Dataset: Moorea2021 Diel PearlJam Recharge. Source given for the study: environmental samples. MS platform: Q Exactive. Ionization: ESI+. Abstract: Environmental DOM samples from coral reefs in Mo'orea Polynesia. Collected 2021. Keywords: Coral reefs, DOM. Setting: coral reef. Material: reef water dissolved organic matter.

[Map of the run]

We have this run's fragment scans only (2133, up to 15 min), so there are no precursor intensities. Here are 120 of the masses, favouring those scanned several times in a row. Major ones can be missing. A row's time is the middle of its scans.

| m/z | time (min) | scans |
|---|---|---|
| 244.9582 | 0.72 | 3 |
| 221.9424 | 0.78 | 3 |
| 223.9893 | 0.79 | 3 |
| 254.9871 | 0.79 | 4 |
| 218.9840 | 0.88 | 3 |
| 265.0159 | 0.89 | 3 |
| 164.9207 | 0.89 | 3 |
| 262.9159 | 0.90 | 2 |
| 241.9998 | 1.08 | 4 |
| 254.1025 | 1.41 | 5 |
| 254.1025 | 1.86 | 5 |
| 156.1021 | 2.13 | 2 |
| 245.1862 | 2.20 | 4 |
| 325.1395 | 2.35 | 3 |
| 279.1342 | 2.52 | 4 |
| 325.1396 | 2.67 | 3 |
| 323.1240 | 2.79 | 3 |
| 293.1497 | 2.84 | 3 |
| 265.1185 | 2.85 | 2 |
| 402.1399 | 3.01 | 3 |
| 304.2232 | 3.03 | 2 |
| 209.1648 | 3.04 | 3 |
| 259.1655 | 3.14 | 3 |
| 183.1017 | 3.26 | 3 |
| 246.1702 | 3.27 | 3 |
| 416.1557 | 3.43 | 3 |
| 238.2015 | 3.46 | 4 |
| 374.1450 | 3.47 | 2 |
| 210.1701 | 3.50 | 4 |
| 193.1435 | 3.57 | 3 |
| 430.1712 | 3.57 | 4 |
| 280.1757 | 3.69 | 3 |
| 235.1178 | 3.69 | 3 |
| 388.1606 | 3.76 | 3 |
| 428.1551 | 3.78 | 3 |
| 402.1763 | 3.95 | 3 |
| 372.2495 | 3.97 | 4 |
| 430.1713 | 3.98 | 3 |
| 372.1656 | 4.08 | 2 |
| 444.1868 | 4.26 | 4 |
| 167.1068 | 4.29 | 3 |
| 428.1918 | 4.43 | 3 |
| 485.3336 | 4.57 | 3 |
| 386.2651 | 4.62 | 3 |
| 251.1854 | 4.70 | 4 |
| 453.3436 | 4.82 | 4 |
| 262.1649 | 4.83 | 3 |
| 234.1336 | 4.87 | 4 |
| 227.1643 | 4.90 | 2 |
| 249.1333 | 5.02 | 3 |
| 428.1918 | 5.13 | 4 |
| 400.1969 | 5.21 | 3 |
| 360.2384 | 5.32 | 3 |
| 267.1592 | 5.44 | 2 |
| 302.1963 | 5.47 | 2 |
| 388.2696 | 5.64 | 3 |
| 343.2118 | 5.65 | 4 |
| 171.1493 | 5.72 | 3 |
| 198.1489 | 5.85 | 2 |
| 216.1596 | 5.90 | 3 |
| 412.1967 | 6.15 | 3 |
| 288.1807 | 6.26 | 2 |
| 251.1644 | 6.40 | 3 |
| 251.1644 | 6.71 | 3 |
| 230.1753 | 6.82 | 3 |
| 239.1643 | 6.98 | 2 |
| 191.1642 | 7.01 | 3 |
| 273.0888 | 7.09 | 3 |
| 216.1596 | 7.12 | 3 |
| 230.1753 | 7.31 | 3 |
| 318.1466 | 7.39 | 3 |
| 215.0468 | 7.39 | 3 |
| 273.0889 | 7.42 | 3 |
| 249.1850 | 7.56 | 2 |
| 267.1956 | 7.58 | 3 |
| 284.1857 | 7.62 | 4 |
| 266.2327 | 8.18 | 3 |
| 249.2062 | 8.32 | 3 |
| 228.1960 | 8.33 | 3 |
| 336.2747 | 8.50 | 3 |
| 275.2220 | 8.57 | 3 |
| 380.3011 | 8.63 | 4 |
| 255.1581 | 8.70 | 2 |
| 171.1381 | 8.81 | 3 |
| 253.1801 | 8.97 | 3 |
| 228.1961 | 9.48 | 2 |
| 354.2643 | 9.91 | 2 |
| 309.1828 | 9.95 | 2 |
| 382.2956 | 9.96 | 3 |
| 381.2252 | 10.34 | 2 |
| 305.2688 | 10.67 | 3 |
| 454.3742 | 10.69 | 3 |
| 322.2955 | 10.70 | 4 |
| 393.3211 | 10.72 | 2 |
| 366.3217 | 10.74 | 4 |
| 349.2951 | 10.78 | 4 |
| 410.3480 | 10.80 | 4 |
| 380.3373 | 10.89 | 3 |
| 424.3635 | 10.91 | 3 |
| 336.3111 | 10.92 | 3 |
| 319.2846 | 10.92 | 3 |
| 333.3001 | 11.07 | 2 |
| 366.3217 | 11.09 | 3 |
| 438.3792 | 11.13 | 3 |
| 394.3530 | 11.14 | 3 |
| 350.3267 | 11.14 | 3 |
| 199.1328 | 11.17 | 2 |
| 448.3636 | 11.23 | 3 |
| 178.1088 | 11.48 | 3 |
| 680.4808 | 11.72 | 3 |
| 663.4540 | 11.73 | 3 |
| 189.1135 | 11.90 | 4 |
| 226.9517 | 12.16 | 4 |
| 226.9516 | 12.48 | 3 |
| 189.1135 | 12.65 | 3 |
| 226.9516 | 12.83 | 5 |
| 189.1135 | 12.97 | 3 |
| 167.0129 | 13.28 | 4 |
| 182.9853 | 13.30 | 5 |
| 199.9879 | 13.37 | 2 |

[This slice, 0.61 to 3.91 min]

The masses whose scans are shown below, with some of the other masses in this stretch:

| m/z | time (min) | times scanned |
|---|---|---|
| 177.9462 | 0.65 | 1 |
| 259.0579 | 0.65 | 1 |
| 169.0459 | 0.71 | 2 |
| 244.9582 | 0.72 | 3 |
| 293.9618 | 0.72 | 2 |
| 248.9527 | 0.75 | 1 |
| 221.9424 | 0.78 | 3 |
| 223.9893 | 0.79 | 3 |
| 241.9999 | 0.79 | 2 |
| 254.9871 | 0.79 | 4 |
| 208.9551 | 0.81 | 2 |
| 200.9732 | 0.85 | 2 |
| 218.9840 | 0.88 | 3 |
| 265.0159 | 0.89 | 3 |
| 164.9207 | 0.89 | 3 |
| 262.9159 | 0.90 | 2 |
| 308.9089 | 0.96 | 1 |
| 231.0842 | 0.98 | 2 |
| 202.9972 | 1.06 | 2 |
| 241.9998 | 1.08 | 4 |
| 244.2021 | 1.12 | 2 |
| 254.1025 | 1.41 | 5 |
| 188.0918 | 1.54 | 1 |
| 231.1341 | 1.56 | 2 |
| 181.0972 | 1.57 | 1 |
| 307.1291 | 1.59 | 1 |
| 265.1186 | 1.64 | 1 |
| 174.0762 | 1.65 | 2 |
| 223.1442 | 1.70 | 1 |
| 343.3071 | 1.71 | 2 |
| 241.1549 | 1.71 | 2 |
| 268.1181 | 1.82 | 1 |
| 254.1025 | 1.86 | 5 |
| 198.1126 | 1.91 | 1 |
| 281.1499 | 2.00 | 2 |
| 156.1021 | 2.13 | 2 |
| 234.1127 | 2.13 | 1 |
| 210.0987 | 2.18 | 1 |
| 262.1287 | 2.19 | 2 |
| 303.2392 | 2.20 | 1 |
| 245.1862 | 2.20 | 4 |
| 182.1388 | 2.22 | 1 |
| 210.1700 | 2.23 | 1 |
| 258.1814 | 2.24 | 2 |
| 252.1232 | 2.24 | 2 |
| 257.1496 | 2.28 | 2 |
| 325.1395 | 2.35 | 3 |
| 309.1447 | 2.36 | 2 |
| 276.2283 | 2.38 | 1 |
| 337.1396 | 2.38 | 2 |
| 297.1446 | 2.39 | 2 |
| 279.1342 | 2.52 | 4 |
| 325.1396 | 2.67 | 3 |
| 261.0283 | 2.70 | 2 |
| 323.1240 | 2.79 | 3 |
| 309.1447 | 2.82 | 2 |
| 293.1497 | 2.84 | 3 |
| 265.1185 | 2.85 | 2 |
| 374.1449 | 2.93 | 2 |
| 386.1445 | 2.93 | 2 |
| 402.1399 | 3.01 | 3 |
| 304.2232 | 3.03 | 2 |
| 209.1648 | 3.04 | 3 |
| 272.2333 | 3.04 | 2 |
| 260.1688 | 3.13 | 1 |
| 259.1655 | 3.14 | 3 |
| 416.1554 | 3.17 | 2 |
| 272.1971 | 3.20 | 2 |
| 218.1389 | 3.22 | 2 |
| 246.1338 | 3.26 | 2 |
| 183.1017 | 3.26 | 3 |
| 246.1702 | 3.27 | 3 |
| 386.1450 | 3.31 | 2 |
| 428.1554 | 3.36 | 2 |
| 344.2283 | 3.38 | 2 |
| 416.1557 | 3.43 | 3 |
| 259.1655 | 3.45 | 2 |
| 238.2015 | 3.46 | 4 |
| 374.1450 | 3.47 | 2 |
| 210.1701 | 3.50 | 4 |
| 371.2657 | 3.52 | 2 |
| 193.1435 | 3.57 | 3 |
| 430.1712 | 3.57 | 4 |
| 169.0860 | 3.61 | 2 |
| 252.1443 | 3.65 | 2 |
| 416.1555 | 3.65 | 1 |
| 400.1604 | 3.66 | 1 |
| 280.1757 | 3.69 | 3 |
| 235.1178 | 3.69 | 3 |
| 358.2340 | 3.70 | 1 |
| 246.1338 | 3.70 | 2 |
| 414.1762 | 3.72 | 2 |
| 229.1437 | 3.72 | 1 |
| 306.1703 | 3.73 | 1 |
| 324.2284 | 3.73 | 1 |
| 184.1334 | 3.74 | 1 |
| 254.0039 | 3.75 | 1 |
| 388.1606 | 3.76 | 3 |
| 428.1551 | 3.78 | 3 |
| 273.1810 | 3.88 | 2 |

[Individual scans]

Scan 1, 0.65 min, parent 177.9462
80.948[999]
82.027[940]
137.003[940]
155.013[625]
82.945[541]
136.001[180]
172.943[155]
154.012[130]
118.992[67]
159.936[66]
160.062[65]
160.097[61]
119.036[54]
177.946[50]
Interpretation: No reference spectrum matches. Formula: undetermined.

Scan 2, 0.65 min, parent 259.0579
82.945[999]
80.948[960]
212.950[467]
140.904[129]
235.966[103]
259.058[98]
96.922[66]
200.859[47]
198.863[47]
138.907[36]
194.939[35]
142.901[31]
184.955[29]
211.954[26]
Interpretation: Best ion formula, uncertain: C12H12NaO5+. This ion alone may not settle the call. Much of the strong signal is not assigned to this ion.

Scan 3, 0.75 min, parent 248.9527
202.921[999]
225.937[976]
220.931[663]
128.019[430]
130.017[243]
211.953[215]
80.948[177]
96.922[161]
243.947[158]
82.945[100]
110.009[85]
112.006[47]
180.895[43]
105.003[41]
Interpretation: Likely inorganic or metal-containing ion. A better scan would help confirm this.

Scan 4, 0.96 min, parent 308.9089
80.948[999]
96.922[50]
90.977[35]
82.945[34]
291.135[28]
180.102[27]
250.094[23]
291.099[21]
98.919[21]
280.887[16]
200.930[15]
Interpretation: Likely inorganic or metal-containing ion.

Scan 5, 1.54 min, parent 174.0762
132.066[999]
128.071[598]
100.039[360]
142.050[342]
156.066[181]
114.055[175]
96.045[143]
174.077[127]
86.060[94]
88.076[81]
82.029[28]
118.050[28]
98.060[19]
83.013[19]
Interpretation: Ion C7H12NO4+, likely [M+H]+ of C7H11NO4; structure open. Likely class: Carboxylic acids and derivatives.

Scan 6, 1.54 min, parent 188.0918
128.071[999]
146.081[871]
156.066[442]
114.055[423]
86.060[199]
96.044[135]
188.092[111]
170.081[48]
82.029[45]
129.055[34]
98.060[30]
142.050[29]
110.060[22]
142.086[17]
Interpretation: Ion C8H14NO4+, likely [M+H]+ of C8H13NO4; structure open.
Ranked candidates for C8H13NO4 [M+H]+:
  methyl (2S,4R)-1-acetyl-4-hydroxypyrrolidine-2-carboxylate, COC(=O)C1CC(O)CN1C(C)=O 0.08
  methyl (Z)-2-acetamido-4-methoxybut-2-enoate, COCC=C(NC(C)=O)C(=O)OC 0.06
  other 0.86

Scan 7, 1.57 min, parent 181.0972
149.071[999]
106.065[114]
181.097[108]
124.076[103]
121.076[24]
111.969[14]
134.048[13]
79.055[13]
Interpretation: Composition C9H13N2O2+; not identified further.

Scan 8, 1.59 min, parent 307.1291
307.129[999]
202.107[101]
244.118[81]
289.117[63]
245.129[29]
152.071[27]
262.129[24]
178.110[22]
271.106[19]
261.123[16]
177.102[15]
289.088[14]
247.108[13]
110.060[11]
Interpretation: Composition C15H19N2O5+; not identified further.

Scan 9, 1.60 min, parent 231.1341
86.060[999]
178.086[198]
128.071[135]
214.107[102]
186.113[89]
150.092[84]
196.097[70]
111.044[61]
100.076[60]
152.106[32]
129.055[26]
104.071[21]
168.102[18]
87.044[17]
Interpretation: Ion C10H19N2O4+, likely [M+H]+ of C10H18N2O4; structure open. Likely class: Carboxylic acids and derivatives.

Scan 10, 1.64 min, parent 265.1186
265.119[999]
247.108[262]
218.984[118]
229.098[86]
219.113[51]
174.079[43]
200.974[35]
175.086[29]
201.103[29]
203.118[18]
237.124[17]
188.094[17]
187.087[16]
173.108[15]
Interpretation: Composition C13H17N2O4+; not identified further.

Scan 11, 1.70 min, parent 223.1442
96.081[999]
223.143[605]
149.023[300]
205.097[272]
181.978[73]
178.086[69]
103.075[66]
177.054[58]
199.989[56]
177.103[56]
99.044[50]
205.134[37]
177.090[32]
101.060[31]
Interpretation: Composition C12H19N2O2+; not identified further.

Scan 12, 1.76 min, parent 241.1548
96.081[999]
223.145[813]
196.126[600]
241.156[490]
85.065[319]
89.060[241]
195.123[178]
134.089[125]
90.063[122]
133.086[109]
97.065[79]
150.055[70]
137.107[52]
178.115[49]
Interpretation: Composition C12H21N2O3+; not identified further.

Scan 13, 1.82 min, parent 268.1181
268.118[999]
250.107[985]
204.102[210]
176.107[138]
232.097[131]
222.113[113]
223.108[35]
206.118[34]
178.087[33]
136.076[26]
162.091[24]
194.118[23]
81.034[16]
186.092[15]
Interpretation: Ion C13H18NO5+, likely [M+H]+ of C13H17NO5; structure open.

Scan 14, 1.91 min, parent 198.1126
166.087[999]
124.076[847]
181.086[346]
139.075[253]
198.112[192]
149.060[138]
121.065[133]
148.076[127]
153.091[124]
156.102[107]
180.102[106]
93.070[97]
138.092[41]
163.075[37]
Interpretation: Composition C10H16NO3+; not identified further.

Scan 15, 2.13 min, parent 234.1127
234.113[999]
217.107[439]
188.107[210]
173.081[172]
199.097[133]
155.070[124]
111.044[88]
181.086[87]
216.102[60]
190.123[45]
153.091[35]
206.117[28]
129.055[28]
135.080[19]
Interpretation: Best ion formula, uncertain: C13H16NO3+.

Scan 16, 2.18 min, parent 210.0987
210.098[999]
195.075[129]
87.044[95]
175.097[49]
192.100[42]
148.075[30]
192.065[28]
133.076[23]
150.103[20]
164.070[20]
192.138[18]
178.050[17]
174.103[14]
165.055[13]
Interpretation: Best ion formula, uncertain: C8H12N5O2+.

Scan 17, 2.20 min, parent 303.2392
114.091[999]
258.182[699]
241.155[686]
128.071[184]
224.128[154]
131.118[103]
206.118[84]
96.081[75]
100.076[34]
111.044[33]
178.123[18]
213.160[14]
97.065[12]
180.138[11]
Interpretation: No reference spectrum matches. Formula candidates: C14H31N4O3+ 0.53. The first would be C14H30N4O3 as [M+H]+. Neutral losses: C2H7N to 258.182. Low-mass fragments fit 131.118 C6H15N2O+, 128.071 C6H10NO2+, 114.091 C6H12NO+, 96.081 C6H10N+.

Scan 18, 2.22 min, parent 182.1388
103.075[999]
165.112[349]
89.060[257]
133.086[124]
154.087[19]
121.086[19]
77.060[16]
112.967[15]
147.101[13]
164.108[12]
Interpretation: [M+NH4]+ of C7H16O4, probably Triethylene glycol monomethyl ether, COCCOCCOCCO. Likely class: Organooxygen compounds.
Ranked candidates for C7H16O4 [M+NH4]+:
  Triethylene glycol monomethyl ether, COCCOCCOCCO 0.80
  other 0.20

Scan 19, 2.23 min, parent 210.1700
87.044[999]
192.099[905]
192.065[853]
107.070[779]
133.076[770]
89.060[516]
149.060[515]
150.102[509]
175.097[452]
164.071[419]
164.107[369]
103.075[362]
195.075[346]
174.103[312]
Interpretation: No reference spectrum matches. Formula: undetermined. Low-mass fragments fit 150.102 C8H12N3+, 107.070 C4H11O3+.

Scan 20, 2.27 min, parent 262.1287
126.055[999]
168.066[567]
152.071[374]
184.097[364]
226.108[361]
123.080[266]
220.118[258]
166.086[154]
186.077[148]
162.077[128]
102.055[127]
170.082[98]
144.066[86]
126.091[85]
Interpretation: Ion C11H20NO6+, likely [M+H]+ of C11H19NO6; structure open.

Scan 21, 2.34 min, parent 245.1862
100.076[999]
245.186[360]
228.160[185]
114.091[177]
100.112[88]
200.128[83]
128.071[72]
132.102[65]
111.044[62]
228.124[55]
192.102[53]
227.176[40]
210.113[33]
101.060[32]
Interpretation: [M+H]+ of C12H24N2O3; a weak lead is N-(6-aminohexanoyl)-6-aminohexanoic acid, NCCCCCC(=O)NCCCCCC(=O)O or something close to it.
Ranked candidates for C12H24N2O3 [M+H]+:
  N-(6-aminohexanoyl)-6-aminohexanoic acid, NCCCCCC(=O)NCCCCCC(=O)O 0.37
  other 0.63

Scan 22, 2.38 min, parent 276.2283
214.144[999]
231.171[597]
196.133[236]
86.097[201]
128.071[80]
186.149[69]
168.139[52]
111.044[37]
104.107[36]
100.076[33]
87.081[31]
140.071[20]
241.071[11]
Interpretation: Composition C13H30N3O3+; not identified further. This ion alone may not settle the call. Much of the strong signal is not assigned to this ion.

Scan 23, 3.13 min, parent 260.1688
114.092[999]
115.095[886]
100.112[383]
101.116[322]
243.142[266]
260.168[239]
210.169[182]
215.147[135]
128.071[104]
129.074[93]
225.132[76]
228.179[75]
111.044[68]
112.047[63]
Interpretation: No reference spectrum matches. Formula: undetermined. Neutral losses: NH3 to 243.142, CH3NO to 215.147. Low-mass fragments fit 128.071 C6H10NO2+, 114.092 C6H12NO+, 100.112 C6H14N+.

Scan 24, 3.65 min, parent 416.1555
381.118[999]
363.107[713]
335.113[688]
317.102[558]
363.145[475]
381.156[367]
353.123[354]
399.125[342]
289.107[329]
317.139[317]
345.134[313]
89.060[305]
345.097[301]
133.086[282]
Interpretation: Ion C18H26NO10+, likely [M+NH4]+ of C18H22O10; structure open.

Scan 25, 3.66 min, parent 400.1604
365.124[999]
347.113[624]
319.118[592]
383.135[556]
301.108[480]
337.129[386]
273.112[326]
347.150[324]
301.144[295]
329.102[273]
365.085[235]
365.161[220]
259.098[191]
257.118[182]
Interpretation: Composition C18H26NO9+; not identified further.

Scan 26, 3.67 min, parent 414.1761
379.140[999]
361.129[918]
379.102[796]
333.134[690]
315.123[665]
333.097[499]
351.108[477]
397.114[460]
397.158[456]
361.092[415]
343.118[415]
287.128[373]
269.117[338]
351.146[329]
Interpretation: Ion C19H28NO9+, likely [M+NH4]+ of C19H24O9; structure open.

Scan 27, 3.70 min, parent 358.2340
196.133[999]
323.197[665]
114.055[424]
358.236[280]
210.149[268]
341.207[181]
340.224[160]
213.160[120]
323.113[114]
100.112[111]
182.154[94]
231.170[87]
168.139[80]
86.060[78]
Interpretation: Ion C17H32N3O5+, likely [M+H]+ of C17H31N3O5; structure open.

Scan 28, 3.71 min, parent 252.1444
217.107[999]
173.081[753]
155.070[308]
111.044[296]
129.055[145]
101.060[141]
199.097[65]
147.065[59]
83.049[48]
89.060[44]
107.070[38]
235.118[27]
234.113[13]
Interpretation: Composition C10H22NO6+; not identified further.

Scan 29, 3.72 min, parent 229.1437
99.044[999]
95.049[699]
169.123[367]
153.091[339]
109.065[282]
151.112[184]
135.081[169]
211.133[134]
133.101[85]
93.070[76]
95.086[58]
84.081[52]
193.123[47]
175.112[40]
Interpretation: Ion C12H21O4+, likely [M+H]+ of C12H20O4; structure open.

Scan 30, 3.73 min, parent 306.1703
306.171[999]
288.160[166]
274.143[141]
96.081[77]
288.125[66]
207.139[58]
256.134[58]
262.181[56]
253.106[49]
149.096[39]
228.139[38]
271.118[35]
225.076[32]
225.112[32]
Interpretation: Ion C17H24NO4+, likely [M+H]+ of C17H23NO4; structure open.

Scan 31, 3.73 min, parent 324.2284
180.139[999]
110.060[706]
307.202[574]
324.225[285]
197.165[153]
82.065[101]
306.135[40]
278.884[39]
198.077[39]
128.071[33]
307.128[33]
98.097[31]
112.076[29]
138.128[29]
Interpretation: Composition C17H30N3O3+; not identified further.

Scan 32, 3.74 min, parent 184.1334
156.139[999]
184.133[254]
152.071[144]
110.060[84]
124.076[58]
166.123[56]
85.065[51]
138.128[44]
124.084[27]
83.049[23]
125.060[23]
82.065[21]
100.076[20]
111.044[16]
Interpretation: Composition C10H18NO2+; not identified further.

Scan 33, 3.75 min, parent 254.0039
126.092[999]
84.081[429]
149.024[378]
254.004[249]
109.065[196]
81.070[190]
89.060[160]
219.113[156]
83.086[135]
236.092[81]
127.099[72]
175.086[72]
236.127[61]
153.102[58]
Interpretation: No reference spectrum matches. Formula: undetermined.

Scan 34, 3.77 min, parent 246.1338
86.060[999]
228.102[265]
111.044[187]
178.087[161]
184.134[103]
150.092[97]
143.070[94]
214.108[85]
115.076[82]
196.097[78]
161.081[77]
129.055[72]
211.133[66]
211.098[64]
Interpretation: Ion C11H20NO5+, likely [M+H]+ of C11H19NO5; structure open. Likely class: Carboxylic acids and derivatives.
Ranked candidates for C11H19NO5 [M+H]+:
  O=C(O)CCCCCC(=O)NCCCC(=O)O (in silico) 0.10
  other 0.90

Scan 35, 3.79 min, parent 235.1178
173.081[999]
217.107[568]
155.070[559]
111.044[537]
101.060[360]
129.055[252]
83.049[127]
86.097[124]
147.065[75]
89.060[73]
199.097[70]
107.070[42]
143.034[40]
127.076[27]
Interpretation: C10H19O6+ fits the precursor's mass; [M+H]+ of C10H18O6. Structure not assigned.

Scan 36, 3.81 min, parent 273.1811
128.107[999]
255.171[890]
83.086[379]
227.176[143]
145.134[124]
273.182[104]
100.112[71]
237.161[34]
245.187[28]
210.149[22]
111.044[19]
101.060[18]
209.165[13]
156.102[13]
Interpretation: Ion C13H25N2O4+, likely [M+H]+ of C13H24N2O4; structure open.

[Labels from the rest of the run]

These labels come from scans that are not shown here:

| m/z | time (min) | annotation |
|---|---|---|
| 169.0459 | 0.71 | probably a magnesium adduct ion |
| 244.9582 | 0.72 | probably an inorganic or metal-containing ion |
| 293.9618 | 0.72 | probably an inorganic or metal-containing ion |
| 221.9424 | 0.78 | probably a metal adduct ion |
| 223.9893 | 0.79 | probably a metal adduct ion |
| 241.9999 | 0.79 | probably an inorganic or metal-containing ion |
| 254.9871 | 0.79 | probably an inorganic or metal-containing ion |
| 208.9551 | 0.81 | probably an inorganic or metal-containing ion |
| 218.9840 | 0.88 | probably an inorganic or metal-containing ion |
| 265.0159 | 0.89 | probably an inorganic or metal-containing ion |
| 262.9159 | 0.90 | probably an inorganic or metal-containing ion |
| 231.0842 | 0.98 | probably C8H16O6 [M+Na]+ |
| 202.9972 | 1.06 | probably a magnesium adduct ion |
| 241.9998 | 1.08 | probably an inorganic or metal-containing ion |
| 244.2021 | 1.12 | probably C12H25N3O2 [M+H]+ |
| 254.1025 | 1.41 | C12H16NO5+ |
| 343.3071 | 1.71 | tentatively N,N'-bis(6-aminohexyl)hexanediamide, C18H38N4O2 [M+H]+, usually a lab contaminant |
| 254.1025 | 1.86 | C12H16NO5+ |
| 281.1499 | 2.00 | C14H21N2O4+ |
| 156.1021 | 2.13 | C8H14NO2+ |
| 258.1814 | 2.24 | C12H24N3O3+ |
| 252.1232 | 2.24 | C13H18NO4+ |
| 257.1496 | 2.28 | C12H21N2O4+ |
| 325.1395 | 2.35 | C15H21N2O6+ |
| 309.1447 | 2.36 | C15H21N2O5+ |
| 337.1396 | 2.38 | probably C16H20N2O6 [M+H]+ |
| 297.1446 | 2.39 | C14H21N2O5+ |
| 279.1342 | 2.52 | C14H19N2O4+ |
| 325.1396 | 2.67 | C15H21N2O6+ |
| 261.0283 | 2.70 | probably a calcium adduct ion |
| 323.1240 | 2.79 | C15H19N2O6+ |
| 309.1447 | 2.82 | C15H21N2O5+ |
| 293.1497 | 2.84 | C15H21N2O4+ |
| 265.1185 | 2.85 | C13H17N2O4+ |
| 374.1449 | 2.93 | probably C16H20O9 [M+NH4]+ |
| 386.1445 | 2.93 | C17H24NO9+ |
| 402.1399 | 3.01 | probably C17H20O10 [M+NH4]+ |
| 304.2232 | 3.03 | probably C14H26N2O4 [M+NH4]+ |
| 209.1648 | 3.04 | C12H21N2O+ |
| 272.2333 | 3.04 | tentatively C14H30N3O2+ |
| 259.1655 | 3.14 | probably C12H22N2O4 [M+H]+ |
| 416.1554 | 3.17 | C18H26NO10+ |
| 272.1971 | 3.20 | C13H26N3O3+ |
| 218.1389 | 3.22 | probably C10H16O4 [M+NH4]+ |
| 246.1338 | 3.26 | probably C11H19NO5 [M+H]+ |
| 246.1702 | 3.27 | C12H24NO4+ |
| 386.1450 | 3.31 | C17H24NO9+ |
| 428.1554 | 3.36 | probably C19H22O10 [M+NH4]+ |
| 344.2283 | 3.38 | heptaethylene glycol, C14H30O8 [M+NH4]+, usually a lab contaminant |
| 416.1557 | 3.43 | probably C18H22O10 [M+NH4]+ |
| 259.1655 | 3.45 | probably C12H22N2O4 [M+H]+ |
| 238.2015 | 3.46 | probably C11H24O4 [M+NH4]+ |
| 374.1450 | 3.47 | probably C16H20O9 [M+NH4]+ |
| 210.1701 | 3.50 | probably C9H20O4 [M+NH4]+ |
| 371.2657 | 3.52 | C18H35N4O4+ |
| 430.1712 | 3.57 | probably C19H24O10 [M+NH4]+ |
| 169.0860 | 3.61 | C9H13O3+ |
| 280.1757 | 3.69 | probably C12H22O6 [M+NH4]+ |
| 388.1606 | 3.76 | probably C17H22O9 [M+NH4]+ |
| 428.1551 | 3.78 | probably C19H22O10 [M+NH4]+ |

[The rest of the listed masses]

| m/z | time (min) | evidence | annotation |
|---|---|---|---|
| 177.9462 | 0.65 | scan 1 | no label |
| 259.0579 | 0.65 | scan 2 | tentatively C12H12NaO5+ (the spectrum may be mixed) |
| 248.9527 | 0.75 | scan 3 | probably an inorganic or metal-containing ion |
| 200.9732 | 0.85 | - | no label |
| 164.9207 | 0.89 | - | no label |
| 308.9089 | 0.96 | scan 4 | probably an inorganic or metal-containing ion |
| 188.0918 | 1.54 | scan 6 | probably C8H13NO4 [M+H]+ |
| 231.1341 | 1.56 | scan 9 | probably C10H18N2O4 [M+H]+ |
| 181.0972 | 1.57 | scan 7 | C9H13N2O2+ |
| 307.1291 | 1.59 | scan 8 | C15H19N2O5+ |
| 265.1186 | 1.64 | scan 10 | C13H17N2O4+ |
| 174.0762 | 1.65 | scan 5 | probably C7H11NO4 [M+H]+ |
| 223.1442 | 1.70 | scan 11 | C12H19N2O2+ |
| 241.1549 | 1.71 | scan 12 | C12H21N2O3+ |
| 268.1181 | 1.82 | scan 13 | probably C13H17NO5 [M+H]+ |
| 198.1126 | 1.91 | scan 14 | C10H16NO3+ |
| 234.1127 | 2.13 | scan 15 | tentatively C13H16NO3+ |
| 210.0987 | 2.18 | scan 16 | tentatively C8H12N5O2+ |
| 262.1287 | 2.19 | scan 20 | probably C11H19NO6 [M+H]+ |
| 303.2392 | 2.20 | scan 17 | no label |
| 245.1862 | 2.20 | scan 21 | tentatively N-(6-aminohexanoyl)-6-aminohexanoic acid or an isomer, C12H24N2O3 [M+H]+, usually a lab contaminant |
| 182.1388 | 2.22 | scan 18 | likely Triethylene glycol monomethyl ether, C7H16O4 [M+NH4]+, usually a lab contaminant |
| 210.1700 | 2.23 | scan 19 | no label |
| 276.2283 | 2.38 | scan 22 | probably C13H30N3O3+ (the spectrum may be mixed) |
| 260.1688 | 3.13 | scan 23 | no label |
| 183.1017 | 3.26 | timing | probably [M+H-H2O]+ of the molecule that gives 218.1389 (C10H16O4) |
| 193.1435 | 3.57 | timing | probably [M+H]+ of the molecule that gives 210.1701 (C9H20O4) |
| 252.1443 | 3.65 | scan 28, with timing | probably [M+NH4]+ of the molecule that gives 235.1178 (C10H18O6) |
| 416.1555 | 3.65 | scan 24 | probably C18H22O10 [M+NH4]+ |
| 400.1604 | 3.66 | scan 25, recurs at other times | C18H26NO9+ (perhaps background, or a peak's tail) |
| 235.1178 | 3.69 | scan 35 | probably C10H18O6 [M+H]+ |
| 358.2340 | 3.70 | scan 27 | probably C17H31N3O5 [M+H]+ |
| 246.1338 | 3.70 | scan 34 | probably C11H19NO5 [M+H]+ |
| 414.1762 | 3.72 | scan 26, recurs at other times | probably C19H24O9 [M+NH4]+ (perhaps background, or a peak's tail) |
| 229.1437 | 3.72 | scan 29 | probably C12H20O4 [M+H]+ |
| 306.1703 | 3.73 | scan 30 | probably C17H23NO4 [M+H]+ |
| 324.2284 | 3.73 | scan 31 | C17H30N3O3+ |
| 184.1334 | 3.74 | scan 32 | C10H18NO2+ |
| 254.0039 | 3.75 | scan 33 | no label |
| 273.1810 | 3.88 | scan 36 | probably C13H24N2O4 [M+H]+ |

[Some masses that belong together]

- At 3.22 min, 2 masses probably come from one molecule, C10H16O4: 218.1389 [M+NH4]+ and 183.1017 [M+H-H2O]+.
- At 3.50 min, 2 masses probably come from one molecule, C9H20O4: 210.1701 [M+NH4]+ and 193.1435 [M+H]+.
- At 3.69 min, 2 masses probably come from one molecule, C10H18O6: 235.1178 [M+H]+ and 252.1443 [M+NH4]+.